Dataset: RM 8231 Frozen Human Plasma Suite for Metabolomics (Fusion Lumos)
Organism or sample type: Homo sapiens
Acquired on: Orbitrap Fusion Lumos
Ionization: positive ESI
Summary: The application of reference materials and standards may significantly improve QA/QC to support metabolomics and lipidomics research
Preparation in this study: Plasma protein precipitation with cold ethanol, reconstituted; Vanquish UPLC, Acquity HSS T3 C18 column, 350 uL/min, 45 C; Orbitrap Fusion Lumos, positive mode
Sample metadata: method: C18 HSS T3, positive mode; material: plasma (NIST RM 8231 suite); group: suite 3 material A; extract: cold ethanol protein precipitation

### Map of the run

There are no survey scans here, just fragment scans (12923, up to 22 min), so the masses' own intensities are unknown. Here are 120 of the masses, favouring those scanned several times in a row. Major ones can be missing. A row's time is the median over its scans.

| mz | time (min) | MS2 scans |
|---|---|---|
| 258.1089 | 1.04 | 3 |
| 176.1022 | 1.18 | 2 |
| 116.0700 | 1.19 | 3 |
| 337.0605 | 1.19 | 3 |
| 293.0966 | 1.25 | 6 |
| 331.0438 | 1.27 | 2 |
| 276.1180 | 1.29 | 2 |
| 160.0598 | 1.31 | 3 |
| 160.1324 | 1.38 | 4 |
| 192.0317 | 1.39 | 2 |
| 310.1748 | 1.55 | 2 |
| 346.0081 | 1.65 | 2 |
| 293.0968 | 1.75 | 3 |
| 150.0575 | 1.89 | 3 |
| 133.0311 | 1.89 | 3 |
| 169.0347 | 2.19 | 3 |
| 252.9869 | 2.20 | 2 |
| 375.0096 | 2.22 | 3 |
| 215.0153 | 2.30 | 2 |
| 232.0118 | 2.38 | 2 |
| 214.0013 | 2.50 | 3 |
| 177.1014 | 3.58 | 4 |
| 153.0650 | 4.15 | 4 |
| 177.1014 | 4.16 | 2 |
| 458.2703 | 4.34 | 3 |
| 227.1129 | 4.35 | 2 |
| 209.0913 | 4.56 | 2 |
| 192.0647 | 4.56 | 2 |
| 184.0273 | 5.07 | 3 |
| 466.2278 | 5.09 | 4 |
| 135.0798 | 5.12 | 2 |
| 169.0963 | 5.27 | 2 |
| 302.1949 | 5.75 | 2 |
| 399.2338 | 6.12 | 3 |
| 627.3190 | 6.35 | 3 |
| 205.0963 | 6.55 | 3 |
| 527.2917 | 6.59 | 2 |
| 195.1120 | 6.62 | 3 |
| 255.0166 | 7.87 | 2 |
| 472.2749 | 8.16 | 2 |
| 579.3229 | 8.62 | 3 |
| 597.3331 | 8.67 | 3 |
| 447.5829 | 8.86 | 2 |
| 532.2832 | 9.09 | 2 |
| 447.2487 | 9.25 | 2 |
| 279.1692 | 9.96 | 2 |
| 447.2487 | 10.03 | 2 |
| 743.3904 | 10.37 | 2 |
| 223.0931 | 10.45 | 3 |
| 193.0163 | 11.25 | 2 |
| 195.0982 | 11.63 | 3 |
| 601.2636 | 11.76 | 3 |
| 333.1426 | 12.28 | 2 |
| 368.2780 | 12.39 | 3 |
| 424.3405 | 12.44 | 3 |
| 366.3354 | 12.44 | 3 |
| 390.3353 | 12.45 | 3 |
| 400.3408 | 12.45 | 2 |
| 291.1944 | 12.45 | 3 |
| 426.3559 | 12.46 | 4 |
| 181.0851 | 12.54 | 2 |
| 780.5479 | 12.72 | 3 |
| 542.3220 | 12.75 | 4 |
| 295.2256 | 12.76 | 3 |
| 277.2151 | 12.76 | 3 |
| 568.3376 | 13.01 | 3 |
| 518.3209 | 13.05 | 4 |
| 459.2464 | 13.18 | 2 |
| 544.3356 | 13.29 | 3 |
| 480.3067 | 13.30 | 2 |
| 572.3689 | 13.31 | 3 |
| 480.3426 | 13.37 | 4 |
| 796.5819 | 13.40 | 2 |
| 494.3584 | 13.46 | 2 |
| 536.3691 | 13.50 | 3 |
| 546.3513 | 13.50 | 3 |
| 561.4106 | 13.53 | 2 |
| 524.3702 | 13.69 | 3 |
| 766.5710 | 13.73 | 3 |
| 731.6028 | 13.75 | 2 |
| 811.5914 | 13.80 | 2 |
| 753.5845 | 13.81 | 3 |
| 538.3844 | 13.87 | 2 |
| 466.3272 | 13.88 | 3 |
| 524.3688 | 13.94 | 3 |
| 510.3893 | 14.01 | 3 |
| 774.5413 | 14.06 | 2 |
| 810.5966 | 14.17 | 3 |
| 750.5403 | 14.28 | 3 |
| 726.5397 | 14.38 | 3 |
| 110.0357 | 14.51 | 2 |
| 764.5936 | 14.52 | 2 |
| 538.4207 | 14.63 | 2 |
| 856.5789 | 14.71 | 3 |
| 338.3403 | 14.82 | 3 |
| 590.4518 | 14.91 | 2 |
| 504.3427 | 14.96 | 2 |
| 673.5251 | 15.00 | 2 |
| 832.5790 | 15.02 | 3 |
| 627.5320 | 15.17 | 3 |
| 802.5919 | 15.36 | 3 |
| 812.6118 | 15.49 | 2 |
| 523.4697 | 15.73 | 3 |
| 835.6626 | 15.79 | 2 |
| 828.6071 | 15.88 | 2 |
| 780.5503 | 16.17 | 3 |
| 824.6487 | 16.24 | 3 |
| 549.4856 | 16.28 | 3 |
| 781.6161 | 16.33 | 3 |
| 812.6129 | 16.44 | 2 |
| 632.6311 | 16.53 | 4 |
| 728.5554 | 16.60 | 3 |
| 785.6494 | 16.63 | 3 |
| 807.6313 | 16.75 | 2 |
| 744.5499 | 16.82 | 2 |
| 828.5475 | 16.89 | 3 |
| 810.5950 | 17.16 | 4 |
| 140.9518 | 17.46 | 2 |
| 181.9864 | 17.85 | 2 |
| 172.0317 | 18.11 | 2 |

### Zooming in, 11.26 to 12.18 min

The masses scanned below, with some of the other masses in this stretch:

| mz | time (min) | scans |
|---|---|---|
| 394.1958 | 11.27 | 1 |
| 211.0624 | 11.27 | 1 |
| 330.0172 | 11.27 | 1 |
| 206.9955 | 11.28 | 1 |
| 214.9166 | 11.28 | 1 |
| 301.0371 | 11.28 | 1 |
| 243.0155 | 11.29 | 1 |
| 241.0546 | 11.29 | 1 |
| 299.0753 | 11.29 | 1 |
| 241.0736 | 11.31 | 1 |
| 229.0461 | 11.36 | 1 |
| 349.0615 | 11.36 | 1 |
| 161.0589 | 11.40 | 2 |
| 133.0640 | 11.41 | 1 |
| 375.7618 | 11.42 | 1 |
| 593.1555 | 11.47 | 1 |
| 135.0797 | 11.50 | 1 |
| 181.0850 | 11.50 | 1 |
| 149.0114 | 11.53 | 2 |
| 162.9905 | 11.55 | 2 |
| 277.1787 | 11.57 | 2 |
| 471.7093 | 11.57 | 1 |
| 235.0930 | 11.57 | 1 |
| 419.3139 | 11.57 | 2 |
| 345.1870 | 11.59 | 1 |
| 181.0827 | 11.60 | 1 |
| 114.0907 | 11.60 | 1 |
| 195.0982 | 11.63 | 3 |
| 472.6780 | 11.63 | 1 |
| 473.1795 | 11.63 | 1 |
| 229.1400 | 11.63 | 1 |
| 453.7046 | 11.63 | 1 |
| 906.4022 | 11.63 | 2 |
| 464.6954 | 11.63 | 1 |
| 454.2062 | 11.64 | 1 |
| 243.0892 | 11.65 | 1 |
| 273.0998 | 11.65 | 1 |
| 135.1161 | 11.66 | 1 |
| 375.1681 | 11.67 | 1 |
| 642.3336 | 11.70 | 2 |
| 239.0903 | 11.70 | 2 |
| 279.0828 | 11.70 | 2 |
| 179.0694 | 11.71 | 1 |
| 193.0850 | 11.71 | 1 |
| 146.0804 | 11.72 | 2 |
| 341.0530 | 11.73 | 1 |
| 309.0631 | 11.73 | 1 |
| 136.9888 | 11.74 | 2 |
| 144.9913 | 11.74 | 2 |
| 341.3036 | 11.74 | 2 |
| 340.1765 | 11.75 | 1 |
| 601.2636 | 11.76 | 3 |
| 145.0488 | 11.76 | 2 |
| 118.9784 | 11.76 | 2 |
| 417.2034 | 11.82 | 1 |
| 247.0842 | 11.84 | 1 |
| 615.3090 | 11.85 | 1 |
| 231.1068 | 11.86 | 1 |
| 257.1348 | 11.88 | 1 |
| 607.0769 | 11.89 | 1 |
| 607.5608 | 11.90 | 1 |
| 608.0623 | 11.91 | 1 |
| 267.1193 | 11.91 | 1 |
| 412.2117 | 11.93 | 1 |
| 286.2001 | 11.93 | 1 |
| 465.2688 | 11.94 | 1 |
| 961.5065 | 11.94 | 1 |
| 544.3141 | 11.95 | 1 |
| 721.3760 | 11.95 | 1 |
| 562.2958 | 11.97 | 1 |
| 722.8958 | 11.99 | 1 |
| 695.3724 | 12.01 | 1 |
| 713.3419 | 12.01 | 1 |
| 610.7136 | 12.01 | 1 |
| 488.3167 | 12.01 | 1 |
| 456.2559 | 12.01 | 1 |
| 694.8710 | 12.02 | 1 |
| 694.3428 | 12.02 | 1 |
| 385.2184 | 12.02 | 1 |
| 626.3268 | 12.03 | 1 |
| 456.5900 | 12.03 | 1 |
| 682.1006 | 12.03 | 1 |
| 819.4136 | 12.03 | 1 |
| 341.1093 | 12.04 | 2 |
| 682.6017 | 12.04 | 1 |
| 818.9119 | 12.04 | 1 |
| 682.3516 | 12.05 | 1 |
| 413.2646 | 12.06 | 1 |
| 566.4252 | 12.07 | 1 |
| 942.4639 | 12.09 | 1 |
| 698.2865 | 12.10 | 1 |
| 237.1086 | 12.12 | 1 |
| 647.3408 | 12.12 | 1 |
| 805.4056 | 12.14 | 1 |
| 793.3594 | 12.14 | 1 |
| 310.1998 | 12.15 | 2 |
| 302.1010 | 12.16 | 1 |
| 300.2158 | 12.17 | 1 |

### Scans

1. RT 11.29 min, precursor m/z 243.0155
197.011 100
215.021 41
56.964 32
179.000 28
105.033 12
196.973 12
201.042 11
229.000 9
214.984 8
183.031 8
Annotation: Precursor loses CH2O2 to 197.011, C2H6O to 196.973.

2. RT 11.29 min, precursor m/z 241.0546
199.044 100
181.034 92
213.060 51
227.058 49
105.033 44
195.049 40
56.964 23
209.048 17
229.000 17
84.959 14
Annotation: Precursor loses CO to 213.060, C2H2O to 199.044, CH2O2 to 195.049, C2H4O2 to 181.034. Candidate ion formulas, none certain: C8H17O4S2+ 0.18.

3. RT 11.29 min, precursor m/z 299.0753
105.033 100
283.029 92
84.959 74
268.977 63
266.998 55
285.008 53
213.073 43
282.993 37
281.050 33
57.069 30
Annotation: Fragments with one fitting formula: 57.069 C4H9+.

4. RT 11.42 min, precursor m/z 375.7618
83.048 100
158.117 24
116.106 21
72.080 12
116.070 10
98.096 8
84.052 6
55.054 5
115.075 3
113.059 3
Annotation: Fragments with one fitting formula: 158.117 C8H16NO2+, 116.106 C6H14NO+, 116.070 C5H10NO2+, 98.096 C6H12N+, 83.048 C5H7O+, 72.080 C4H10N+, 55.054 C4H7+.

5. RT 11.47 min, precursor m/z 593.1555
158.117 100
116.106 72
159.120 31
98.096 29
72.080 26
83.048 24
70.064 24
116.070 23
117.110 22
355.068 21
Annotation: Fragments with one fitting formula: 158.117 C8H16NO2+, 116.106 C6H14NO+, 116.070 C5H10NO2+, 98.096 C6H12N+, 83.048 C5H7O+, 72.080 C4H10N+, 70.064 C4H8N+.

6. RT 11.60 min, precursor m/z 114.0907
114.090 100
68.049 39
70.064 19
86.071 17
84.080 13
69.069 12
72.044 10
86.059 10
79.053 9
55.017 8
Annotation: Ion C6H12NO+, likely [M+H]+ of C6H11NO; structure open. Estimated probability 0.72.
Peaks:
m/z 114.090 precursor
m/z 86.059 C4H8NO+ (loss of C2H4)
m/z 84.080 C5H10N+ (loss of CH2O)
m/z 79.053 C6H7+ (loss of H2O + NH3)
m/z 72.044 C3H6NO+ (loss of C3H6)
m/z 70.064 C4H8N+ (loss of C2H4O)
m/z 69.069 C5H9+ (loss of CH3NO)
m/z 68.049 C4H6N+ (loss of C2H6O)
m/z 55.017 C3H3O+ (loss of C3H9N)
Structure candidates for C6H11NO [M+H]+, most likely first:
Caprolactam, OC1=NCCCCC1 33%
2-imino-4-methylpentanal, CC(C)CC(=N)C=O 5%
2-iminohexanal, CCCCC(=N)C=O 5%
something else 57%

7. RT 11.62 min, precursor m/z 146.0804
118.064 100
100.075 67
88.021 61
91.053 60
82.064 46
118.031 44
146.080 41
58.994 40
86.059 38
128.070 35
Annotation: Best ion formula, uncertain: C6H12NO3+.

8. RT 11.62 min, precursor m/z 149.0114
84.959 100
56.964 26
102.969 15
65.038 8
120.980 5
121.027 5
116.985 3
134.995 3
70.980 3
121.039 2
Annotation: Probably not a sample metabolite as such: calcium adduct ion, CaC3H9O4+. This scan alone may not settle the call. Estimated probability 0.94.

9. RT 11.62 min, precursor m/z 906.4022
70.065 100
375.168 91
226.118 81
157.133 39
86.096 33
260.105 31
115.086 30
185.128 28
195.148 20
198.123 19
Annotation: Tentatively CSCCC(NC(=O)C(CCC(N)=O)NC(=O)C1CCCN1C(=O)C(CCSC)NC(=O)C(CC(=O)O)NC(=O)C(NC(=O)C(CC(C)C)NC(=O)C(C)N)C(C)O)C(=O)O or a related isomer (C37H63N9O13S2, [M+H]+). Estimated probability 0.52. Class: Polypeptides.
Peaks:
m/z 195.148 C11H19N2O+
m/z 185.128 C9H17N2O2+
m/z 157.133 C8H17N2O+
m/z 115.086 C5H11N2O+
m/z 86.096 C5H12N+
m/z 70.065 C4H8N+
Structure candidates for C37H63N9O13S2 [M+H]+, most likely first:
CSCCC(NC(=O)C(CCC(N)=O)NC(=O)C1CCCN1C(=O)C(CCSC)NC(=O)C(CC(=O)O)NC(=O)C(NC(=O)C(CC(C)C)NC(=O)C(C)N)C(C)O)C(=O)O 36%
something else 64%

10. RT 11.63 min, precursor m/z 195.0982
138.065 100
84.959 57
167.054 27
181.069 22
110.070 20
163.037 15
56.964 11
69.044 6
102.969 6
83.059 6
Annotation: Best ion formula, uncertain: C9H16NaO3+. The call may need more than this one scan.

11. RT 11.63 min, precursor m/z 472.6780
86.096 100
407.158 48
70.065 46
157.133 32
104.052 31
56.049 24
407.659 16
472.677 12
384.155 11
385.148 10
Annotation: Fragments with one fitting formula: 157.133 C8H17N2O+, 86.096 C5H12N+, 70.065 C4H8N+, 56.049 C3H6N+.

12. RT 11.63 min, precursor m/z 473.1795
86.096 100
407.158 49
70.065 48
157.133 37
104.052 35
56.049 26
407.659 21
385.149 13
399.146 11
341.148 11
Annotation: Fragments with one fitting formula: 157.133 C8H17N2O+, 86.096 C5H12N+, 70.065 C4H8N+, 56.049 C3H6N+.

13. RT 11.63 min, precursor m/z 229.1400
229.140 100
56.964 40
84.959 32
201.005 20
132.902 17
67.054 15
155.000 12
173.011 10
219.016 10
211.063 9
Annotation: Best ion formula, uncertain: C10H22NaO4+.

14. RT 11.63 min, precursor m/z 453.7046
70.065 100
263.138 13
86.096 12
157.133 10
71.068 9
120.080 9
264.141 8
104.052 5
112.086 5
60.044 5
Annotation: Fragments with one fitting formula: 157.133 C8H17N2O+, 120.080 C8H10N+, 112.086 C5H10N3+, 86.096 C5H12N+, 70.065 C4H8N+.

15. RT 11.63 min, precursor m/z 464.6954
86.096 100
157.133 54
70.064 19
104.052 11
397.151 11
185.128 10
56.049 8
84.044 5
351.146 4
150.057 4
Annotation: Fragments with one fitting formula: 157.133 C8H17N2O+, 86.096 C5H12N+, 70.064 C4H8N+, 56.049 C3H6N+.

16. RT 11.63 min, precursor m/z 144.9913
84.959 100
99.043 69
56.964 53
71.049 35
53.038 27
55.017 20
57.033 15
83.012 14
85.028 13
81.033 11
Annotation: Fragments with one fitting formula: 83.012 C4H3O2+.

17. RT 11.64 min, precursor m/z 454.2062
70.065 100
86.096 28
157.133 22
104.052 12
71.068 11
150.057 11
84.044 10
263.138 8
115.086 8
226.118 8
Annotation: Fragments with one fitting formula: 157.133 C8H17N2O+, 115.086 C5H11N2O+, 86.096 C5H12N+, 84.044 C4H6NO+, 70.065 C4H8N+.

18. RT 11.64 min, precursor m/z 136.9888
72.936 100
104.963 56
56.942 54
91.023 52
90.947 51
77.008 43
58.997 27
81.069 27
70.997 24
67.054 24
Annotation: Probably not a sample metabolite as such: iron adduct ion, FeC2H9O3+. Estimated probability 0.97.

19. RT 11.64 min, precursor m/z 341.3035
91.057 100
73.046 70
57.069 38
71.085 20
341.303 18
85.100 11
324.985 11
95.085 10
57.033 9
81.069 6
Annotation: Ion formula C21H41O3+; adduct and structure open. This scan alone may not settle the call. Much of the strong signal is not assigned to this ion.

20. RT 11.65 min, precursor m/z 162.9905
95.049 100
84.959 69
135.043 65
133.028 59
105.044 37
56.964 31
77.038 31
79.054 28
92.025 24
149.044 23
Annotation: Probably not a sample metabolite as such: calcium adduct ion, CaC3H7O5+. Estimated probability 0.51.

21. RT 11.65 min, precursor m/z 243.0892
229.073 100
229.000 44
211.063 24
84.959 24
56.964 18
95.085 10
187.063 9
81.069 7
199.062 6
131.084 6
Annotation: Probably not a sample metabolite as such: calcium adduct ion, CaC10H19O4+. Estimated probability 0.64.

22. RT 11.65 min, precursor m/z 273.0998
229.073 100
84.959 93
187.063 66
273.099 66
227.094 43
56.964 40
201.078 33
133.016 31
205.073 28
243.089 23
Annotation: Probably not a sample metabolite as such: calcium adduct ion, CaC11H21O5+. Estimated probability 0.88.

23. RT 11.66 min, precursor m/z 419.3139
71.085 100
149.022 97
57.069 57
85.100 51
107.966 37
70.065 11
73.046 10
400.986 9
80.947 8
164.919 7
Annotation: Fragments with one fitting formula: 85.100 C6H13+, 71.085 C5H11+, 70.065 C4H8N+, 57.069 C4H9+.

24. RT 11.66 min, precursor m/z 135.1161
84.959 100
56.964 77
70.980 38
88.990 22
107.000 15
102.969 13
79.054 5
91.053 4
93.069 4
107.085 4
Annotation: Best ion formula, uncertain: C10H15+. This ion alone may not settle the call. Much of the strong signal is not assigned to this ion.

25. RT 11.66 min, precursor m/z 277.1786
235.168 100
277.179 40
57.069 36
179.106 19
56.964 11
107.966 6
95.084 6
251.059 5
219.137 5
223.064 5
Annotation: Ion C17H25O3+, likely [M+H]+ of C17H24O3; structure open. Estimated probability 0.79.
Peaks:
m/z 277.179 precursor
m/z 235.168 C15H23O2+ (loss of C2H2O)
m/z 219.137 C14H19O2+ (loss of C3H6O)
m/z 179.106 C11H15O2+ (loss of C6H10O)
m/z 95.084 C7H11+
m/z 57.069 C4H9+
Structure candidates for C17H24O3 [M+H]+, most likely first:
(2,6-ditert-butyl-4-formylphenyl) acetate, CC(=O)Oc1c(C(C)(C)C)cc(C=O)cc1C(C)(C)C 28%
(2,4-ditert-butyl-6-formylphenyl) acetate, CC(=O)Oc1c(C=O)cc(C(C)(C)C)cc1C(C)(C)C 5%
(3,6-ditert-butyl-2-formylphenyl) acetate, CC(=O)Oc1c(C(C)(C)C)ccc(C(C)(C)C)c1C=O 3%
CC(=O)OC=C1C=C(C(C)(C)C)C(=O)C(C(C)(C)C)=C1 3%
something else 61%

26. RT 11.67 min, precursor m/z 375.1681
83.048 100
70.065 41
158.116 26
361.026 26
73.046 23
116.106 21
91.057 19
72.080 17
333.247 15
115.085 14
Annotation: Fragments with one fitting formula: 158.116 C8H16NO2+, 116.106 C6H14NO+, 115.085 C5H11N2O+, 83.048 C5H7O+, 72.080 C4H10N+, 70.065 C4H8N+. Candidate ion formulas, none certain: C15H27N4O5S+ 0.21; C23H23N2O3+ 0.14.

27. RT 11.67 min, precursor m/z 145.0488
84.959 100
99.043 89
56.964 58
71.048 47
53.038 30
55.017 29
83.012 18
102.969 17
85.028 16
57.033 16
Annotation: Ion formula C6H9O4+; adduct and structure open. May be an in-source fragment. Estimated probability 0.99.
Peaks:
m/z 99.043 C5H7O2+ (loss of CH2O2)
m/z 85.028 C4H5O2+ (loss of C2H4O2)
m/z 83.012 C4H3O2+ (loss of C2H6O2)
m/z 71.048 C4H7O+ (loss of C2H2O3)
m/z 57.033 C3H5O+ (loss of C3H4O3)
m/z 55.017 C3H3O+ (loss of C3H6O3)
m/z 53.038 C4H5+ (loss of C2H4O4)

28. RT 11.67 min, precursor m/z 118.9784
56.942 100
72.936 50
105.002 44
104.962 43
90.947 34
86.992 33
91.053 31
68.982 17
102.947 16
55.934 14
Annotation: Probably not a sample metabolite as such: iron adduct ion, FeC2H7O2+. Estimated probability 0.97.

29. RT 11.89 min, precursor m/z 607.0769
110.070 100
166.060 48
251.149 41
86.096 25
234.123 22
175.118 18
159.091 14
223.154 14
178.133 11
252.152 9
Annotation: Best ion formula, uncertain: C24H24Cl2F3N4O5S+. Estimated probability 0.58.
Peaks:
m/z 175.118 C6H15N4O2+
m/z 110.070 C5H8N3+
m/z 86.096 C5H12N+

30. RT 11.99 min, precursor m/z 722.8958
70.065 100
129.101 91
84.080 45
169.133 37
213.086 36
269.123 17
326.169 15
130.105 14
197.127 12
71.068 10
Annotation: Fragments with one fitting formula: 169.133 C9H17N2O+, 129.101 C6H13N2O+, 84.080 C5H10N+, 70.065 C4H8N+.

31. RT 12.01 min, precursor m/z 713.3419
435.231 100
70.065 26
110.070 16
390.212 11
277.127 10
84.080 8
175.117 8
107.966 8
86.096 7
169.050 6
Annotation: Fragments with one fitting formula: 169.050 C9H5N4+, 110.070 C5H8N3+, 86.096 C5H12N+, 84.080 C5H10N+, 70.065 C4H8N+.

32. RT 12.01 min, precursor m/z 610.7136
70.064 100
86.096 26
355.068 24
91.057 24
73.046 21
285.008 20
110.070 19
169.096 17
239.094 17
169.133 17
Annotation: Fragments with one fitting formula: 169.133 C9H17N2O+, 169.096 C8H13N2O2+, 110.070 C5H8N3+, 86.096 C5H12N+, 70.064 C4H8N+.

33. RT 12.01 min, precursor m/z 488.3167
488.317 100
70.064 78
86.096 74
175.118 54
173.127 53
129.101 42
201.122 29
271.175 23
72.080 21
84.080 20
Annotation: Fragments with one fitting formula: 173.127 C8H17N2O2+, 129.101 C6H13N2O+, 86.096 C5H12N+, 84.080 C5H10N+, 72.080 C4H10N+, 70.064 C4H8N+.

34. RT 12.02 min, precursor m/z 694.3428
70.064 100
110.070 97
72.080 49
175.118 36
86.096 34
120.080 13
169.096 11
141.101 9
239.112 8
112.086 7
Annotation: Fragments with one fitting formula: 169.096 C8H13N2O2+, 141.101 C7H13N2O+, 120.080 C8H10N+, 112.086 C5H10N3+, 110.070 C5H8N3+, 86.096 C5H12N+, 72.080 C4H10N+, 70.064 C4H8N+.

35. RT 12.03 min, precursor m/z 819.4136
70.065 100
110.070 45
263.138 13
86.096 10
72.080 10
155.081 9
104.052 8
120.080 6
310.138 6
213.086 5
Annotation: Fragments with one fitting formula: 155.081 C7H11N2O2+, 120.080 C8H10N+, 110.070 C5H8N3+, 86.096 C5H12N+, 72.080 C4H10N+, 70.065 C4H8N+.

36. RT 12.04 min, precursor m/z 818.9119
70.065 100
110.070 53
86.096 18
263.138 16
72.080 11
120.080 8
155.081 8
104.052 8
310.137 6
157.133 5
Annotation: Fragments with one fitting formula: 157.133 C8H17N2O+, 155.081 C7H11N2O2+, 120.080 C8H10N+, 110.070 C5H8N3+, 86.096 C5H12N+, 72.080 C4H10N+, 70.065 C4H8N+.

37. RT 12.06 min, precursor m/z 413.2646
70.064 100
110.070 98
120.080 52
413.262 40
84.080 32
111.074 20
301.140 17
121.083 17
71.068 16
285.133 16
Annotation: Fragments with one fitting formula: 120.080 C8H10N+, 110.070 C5H8N3+, 84.080 C5H10N+, 70.064 C4H8N+.

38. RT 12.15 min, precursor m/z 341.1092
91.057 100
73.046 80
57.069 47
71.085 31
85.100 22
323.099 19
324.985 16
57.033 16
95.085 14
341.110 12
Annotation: Ion formula C16H18N2NaO5+; adduct and structure open. This ion alone may not settle the call. Much of the strong signal is not assigned to this ion.

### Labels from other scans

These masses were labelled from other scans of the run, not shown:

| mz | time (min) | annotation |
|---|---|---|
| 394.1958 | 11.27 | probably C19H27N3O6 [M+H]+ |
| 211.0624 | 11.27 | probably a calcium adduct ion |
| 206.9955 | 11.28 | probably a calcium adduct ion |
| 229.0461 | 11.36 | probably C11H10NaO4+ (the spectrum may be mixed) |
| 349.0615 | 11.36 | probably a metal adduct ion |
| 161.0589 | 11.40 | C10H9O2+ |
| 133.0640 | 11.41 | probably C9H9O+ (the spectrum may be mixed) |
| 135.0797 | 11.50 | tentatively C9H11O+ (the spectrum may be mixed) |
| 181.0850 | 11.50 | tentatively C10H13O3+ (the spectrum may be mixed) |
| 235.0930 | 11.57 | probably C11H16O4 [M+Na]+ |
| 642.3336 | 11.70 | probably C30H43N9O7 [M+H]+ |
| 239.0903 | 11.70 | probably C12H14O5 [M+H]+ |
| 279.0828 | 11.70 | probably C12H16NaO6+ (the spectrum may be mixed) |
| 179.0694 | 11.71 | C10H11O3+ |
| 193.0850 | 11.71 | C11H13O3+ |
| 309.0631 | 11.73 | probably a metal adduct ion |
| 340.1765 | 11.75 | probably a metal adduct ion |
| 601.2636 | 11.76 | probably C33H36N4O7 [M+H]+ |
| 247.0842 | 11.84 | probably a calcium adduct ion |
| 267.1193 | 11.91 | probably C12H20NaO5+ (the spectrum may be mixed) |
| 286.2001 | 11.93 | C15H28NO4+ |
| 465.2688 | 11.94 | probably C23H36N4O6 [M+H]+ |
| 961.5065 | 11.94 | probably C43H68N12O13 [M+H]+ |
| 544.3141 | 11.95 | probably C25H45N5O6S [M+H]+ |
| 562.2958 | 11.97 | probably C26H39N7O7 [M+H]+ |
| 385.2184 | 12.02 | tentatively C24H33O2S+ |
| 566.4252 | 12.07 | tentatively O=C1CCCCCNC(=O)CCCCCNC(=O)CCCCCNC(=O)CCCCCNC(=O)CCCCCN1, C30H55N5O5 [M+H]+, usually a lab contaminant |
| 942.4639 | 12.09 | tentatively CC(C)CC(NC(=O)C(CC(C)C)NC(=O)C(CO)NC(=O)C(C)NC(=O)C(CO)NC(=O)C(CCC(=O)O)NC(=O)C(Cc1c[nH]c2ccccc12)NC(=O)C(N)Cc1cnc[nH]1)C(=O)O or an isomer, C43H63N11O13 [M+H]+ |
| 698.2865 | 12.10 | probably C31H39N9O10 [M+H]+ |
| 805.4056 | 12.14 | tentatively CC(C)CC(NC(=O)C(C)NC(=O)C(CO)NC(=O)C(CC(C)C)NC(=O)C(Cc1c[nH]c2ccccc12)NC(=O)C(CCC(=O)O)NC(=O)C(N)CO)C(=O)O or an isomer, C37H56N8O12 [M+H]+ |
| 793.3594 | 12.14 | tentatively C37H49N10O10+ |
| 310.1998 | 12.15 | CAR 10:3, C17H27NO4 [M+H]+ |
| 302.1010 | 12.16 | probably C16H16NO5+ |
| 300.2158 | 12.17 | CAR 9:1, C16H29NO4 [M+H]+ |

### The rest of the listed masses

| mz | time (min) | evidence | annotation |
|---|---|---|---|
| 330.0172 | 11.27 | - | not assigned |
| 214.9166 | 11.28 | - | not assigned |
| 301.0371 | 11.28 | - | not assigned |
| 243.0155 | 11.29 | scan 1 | not assigned |
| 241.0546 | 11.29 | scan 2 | not assigned |
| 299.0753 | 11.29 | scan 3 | not assigned |
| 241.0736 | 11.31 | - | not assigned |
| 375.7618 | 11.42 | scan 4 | not assigned |
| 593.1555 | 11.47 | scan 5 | not assigned |
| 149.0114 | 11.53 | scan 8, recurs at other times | probably a calcium adduct ion (perhaps background, or a peak's tail) |
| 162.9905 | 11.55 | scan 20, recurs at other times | probably a calcium adduct ion (perhaps background, or a peak's tail) |
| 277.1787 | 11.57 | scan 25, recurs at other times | probably C17H24O3 [M+H]+ (perhaps background, or a peak's tail) |
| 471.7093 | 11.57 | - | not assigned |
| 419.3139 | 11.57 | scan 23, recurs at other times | not assigned (perhaps background, or a peak's tail) |
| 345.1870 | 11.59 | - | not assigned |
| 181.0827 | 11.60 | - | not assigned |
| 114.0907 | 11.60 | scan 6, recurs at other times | probably C6H11NO [M+H]+ (perhaps background, or a peak's tail) |
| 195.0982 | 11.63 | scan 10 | tentatively C9H16NaO3+ |
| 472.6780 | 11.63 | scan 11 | not assigned |
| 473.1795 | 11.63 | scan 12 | not assigned |
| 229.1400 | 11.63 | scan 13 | tentatively C10H22NaO4+ |
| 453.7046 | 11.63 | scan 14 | not assigned |
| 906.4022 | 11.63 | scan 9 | tentatively CSCCC(NC(=O)C(CCC(N)=O)NC(=O)C1CCCN1C(=O)C(CCSC)NC(=O)C(CC(=O)O)NC(=O)C(NC(=O)C(CC(C)C)NC(=O)C(C)N)C(C)O)C(=O)O or an isomer, C37H63N9O13S2 [M+H]+ |
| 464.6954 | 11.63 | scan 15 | not assigned |
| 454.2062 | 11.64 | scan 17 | not assigned |
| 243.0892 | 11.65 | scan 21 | probably a calcium adduct ion |
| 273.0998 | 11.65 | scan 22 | probably a calcium adduct ion |
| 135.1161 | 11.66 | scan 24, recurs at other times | tentatively C10H15+ (the spectrum may be mixed) (perhaps background, or a peak's tail) |
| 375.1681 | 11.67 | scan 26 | not assigned |
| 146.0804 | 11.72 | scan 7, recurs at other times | tentatively C6H12NO3+ (perhaps background, or a peak's tail) |
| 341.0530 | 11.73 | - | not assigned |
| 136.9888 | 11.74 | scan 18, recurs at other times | probably an iron adduct ion (perhaps background, or a peak's tail) |
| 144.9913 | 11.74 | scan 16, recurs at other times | not assigned (perhaps background, or a peak's tail) |
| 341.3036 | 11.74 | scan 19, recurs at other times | probably C21H41O3+ (the spectrum may be mixed) (perhaps background, or a peak's tail) |
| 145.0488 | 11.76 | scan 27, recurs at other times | C6H9O4+ (perhaps background, or a peak's tail) |
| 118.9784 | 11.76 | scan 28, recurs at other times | probably an iron adduct ion (perhaps background, or a peak's tail) |
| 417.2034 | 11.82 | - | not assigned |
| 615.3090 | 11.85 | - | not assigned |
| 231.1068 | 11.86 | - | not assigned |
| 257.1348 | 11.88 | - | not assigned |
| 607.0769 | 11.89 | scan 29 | tentatively C24H24Cl2F3N4O5S+ |
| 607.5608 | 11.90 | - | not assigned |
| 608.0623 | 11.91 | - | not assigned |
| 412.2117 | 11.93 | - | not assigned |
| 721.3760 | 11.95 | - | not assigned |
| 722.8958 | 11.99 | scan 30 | not assigned |
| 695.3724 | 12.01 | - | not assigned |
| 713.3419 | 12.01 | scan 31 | not assigned |
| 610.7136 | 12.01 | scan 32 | not assigned |
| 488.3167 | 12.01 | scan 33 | not assigned |
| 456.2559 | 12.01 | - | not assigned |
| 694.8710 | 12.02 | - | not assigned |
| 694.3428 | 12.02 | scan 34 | not assigned |
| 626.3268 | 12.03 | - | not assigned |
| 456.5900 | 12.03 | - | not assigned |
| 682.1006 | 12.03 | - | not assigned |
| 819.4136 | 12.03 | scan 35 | not assigned |
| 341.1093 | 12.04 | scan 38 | probably C16H18N2NaO5+ (the spectrum may be mixed) |
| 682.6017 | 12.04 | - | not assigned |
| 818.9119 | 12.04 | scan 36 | not assigned |
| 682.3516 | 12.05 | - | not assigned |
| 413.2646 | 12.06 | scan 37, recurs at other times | not assigned (perhaps background, or a peak's tail) |
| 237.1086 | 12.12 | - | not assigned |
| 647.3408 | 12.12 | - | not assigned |